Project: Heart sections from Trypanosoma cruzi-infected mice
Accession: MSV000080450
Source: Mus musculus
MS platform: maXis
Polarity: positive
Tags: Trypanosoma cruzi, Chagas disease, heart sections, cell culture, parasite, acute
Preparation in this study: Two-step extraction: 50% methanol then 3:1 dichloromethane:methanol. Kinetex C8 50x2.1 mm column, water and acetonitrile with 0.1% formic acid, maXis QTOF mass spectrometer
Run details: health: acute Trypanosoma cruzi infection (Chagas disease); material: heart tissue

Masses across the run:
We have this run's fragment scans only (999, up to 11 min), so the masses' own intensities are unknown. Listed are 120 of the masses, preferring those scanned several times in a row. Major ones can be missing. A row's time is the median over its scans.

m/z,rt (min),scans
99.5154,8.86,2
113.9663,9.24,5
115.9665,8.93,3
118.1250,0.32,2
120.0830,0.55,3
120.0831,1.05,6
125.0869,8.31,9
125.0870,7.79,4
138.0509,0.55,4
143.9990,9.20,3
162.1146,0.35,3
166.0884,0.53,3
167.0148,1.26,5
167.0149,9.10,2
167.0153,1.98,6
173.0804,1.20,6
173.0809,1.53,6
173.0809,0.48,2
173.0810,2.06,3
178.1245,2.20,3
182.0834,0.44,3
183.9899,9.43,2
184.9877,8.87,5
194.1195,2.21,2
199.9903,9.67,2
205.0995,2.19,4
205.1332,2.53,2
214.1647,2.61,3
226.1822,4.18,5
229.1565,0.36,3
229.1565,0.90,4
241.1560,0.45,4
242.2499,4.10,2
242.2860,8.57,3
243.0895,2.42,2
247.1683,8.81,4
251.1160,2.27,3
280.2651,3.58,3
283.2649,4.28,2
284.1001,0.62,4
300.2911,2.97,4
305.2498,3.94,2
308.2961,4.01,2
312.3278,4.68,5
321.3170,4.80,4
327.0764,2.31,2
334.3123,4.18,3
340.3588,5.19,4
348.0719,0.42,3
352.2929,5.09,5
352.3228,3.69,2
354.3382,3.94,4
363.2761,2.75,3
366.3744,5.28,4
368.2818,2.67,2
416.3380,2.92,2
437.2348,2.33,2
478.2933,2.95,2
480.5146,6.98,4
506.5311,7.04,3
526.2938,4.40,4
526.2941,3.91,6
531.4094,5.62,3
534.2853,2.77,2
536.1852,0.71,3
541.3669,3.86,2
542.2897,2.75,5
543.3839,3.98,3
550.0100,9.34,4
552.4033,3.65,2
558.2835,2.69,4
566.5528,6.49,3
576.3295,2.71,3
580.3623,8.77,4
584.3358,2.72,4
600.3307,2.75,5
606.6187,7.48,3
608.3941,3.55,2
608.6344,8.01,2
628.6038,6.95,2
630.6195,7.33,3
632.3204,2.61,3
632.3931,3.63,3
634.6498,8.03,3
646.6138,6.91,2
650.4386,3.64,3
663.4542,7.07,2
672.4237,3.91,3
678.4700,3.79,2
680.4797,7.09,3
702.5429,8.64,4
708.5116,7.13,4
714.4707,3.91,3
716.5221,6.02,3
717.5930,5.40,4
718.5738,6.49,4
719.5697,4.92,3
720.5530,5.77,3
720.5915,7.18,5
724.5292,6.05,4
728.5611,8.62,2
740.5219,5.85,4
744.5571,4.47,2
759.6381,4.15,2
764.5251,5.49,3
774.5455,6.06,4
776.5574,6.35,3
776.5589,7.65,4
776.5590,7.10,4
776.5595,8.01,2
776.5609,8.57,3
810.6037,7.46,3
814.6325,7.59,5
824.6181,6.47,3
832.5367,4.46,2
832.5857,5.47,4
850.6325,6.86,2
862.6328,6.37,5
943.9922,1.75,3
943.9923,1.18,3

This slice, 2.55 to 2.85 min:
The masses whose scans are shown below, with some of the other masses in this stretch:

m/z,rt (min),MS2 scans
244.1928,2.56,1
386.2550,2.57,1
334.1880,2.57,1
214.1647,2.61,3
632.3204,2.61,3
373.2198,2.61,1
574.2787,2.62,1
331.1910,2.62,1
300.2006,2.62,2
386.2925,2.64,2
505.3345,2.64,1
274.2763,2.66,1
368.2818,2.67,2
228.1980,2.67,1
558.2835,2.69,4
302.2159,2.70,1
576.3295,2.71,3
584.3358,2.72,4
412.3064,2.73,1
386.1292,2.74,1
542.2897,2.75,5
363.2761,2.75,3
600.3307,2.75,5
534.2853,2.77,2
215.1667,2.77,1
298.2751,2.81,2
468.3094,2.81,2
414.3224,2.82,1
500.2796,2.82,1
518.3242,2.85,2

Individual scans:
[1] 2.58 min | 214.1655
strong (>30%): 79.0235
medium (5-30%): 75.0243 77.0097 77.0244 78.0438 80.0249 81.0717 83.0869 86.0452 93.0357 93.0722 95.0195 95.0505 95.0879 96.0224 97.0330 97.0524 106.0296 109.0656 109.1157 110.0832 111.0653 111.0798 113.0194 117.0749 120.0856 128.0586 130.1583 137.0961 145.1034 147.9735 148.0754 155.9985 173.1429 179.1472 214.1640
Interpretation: Low-mass fragments fit 111.0653 C4H7N4+, 83.0869 C6H11+.

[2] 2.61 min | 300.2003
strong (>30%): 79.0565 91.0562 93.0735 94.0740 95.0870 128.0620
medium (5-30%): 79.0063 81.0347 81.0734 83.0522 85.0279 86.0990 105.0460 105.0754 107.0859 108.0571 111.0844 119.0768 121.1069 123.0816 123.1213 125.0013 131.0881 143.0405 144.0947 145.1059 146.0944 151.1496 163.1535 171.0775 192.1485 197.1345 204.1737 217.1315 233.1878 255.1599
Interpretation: Best ion formula, uncertain: C16H30NO2S+. This scan alone may not settle the call. Much of the strong signal is not assigned to this ion.

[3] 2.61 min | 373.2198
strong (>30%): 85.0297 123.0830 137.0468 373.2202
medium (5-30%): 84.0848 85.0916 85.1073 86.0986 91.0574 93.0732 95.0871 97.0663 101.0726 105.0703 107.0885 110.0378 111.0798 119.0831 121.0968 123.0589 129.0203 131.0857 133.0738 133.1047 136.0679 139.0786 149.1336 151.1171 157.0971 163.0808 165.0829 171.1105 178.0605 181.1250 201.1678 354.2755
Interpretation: Best ion formula, uncertain: C19H33O7+. This scan alone may not settle the call. Much of the strong signal is not assigned to this ion.

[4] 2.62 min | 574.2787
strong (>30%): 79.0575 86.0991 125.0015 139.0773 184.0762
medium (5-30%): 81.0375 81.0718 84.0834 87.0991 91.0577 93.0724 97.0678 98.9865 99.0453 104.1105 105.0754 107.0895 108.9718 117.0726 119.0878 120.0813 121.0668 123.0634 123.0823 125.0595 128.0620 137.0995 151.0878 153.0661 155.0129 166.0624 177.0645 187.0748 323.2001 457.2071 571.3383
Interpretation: Low-mass fragments fit 120.0813 C8H10N+, 99.0453 C5H7O2+. Commonly read as 120.0813 (phenylalanine immonium), though other structures fit.

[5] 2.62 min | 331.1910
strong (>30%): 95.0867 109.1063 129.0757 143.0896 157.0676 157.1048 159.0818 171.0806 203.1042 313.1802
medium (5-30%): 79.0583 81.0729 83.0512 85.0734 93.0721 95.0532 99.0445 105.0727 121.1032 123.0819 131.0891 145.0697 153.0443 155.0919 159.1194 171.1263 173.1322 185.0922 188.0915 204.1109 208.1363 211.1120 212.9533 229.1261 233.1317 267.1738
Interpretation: Precursor loses H2O to 313.1802, CH2O2 + H2O to 267.1738. Low-mass fragments fit 123.0819 C8H11O+, 95.0867 C7H11+.

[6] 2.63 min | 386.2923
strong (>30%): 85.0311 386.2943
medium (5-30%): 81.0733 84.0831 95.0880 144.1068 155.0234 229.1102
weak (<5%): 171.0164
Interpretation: Best ion formula, uncertain: C21H40NO5+. This scan alone may not settle the call. Much of the strong signal is not assigned to this ion.

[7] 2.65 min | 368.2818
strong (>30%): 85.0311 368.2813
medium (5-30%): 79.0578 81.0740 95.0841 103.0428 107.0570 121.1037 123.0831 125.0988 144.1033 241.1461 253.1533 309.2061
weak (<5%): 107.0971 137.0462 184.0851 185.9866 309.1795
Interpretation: Best ion formula, uncertain: C21H38NO4+. Much of the strong signal is not assigned to this ion.

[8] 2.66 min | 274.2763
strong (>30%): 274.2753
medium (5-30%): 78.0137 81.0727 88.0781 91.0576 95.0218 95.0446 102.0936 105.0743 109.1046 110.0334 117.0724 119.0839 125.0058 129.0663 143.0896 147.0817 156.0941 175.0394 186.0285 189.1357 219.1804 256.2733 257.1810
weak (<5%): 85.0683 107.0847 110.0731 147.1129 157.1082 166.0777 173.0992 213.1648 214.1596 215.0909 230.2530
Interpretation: Best ion formula, uncertain: C16H36NO2+. This scan alone may not settle the call.

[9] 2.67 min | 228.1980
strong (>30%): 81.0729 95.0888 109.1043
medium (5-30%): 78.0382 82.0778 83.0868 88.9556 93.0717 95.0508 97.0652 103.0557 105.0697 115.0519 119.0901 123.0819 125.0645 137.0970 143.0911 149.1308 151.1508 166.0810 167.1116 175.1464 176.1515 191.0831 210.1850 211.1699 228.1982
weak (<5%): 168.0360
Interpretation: Best ion formula, uncertain: C13H26NO2+. Much of the strong signal is not assigned to this ion.

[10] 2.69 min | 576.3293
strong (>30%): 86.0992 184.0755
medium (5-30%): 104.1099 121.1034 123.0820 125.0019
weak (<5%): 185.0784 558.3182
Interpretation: Tentatively the lipid PC 20:3;O (C28H50NO9P, [M+H]+).
Peaks:
  123.0820 = C8H11O+
  558.3182 = C28H49NO8P+ loss of H2O

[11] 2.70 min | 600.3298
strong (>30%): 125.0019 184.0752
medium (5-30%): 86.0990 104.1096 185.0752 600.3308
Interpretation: C30H51NO9P+; most likely C30H50NO9P as [M+H]+. No structure assigned.

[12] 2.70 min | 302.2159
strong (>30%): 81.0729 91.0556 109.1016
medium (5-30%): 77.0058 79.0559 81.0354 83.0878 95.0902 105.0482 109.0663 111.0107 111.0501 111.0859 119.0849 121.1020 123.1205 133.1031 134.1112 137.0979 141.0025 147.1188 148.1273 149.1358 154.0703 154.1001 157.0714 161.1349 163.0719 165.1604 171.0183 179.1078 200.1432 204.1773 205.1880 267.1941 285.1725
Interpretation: Low-mass fragments fit 137.0979 C9H13O+, 109.1016 C8H13+, 109.0663 C7H9O+, 79.0559 C6H7+.

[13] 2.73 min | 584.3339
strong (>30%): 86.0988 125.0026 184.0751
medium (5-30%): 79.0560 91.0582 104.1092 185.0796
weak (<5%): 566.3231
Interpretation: Tentatively the lipid LPC 22:6;O (C30H50NO8P, [M+H]+).
Peaks:
  566.3231 = C30H49NO7P+ loss of H2O

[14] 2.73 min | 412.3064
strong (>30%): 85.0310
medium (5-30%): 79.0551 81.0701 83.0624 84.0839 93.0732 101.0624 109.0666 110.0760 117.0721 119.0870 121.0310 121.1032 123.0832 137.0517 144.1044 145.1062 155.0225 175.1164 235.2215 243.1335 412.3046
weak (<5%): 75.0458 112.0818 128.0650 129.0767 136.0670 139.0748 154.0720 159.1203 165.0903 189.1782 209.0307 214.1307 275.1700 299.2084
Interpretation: Best ion formula, uncertain: C23H42NO5+. Much of the strong signal is not assigned to this ion.

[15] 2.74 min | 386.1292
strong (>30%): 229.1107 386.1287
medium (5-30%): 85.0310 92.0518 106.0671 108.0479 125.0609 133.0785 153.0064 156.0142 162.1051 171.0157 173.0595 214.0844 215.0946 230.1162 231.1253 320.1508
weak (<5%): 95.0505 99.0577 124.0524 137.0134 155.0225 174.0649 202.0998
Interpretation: C18H20N5O3S+; most likely C18H19N5O3S as [M+H]+. No structure assigned.

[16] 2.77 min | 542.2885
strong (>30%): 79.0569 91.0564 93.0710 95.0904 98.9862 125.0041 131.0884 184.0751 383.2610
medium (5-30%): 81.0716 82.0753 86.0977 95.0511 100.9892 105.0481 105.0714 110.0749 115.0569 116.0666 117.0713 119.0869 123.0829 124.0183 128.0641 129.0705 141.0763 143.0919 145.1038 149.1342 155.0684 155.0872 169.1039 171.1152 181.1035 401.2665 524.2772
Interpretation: Precursor loses H2O to 524.2772, C2H8NO4P to 401.2665. Low-mass fragments fit 149.1342 C11H17+, 129.0705 C10H9+, 93.0710 C7H9+, 86.0977 C5H12N+, 81.0716 C6H9+.

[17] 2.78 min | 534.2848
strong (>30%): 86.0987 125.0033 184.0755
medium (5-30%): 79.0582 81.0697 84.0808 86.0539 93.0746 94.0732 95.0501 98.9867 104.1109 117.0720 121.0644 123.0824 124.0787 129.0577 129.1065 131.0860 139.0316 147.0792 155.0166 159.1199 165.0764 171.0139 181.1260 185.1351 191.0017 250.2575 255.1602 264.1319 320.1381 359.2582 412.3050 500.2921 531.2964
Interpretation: Low-mass fragments fit 131.0860 C10H11+, 84.0808 C5H10N+.

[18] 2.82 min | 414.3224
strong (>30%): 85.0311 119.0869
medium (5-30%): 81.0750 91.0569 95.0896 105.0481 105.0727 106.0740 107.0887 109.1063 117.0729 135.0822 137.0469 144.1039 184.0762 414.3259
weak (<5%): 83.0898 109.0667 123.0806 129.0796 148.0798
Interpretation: Ion formula C23H44NO5+; adduct and structure open. This scan alone may not settle the call. Much of the strong signal is not assigned to this ion.

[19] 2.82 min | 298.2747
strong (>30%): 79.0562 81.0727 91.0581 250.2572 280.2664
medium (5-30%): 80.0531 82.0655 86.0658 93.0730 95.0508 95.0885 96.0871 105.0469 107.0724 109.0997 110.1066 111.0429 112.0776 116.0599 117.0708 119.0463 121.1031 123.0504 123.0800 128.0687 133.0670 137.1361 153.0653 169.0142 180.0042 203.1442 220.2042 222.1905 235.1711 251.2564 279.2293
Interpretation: Ion formula C18H36NO2+; adduct and structure open. Much of the strong signal is not assigned to this ion.

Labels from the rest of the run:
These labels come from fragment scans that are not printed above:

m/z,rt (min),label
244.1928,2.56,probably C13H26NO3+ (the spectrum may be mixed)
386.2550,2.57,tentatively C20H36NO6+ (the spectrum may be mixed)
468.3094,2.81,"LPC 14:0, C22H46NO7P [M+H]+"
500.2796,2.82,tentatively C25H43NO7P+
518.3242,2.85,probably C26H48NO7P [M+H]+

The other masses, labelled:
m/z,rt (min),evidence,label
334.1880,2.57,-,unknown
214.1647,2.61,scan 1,unknown
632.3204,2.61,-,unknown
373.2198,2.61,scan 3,tentatively C19H33O7+ (the spectrum may be mixed)
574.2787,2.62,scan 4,unknown
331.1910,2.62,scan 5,unknown
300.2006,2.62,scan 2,tentatively C16H30NO2S+ (the spectrum may be mixed)
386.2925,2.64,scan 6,tentatively C21H40NO5+ (the spectrum may be mixed)
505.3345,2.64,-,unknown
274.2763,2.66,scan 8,tentatively C16H36NO2+
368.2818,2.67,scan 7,tentatively C21H38NO4+ (the spectrum may be mixed)
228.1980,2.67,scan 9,tentatively C13H26NO2+ (the spectrum may be mixed)
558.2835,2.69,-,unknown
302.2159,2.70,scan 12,unknown
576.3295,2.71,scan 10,"tentatively PC 20:3;O, C28H50NO9P [M+H]+"
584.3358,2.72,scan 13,"tentatively LPC 22:6;O, C30H50NO8P [M+H]+"
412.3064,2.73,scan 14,tentatively C23H42NO5+ (the spectrum may be mixed)
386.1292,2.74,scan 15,probably C18H19N5O3S [M+H]+
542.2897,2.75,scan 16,unknown
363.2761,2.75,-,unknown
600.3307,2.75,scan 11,probably C30H50NO9P [M+H]+
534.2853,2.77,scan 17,unknown
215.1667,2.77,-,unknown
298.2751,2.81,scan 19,probably C18H36NO2+ (the spectrum may be mixed)
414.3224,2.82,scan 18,probably C23H44NO5+ (the spectrum may be mixed)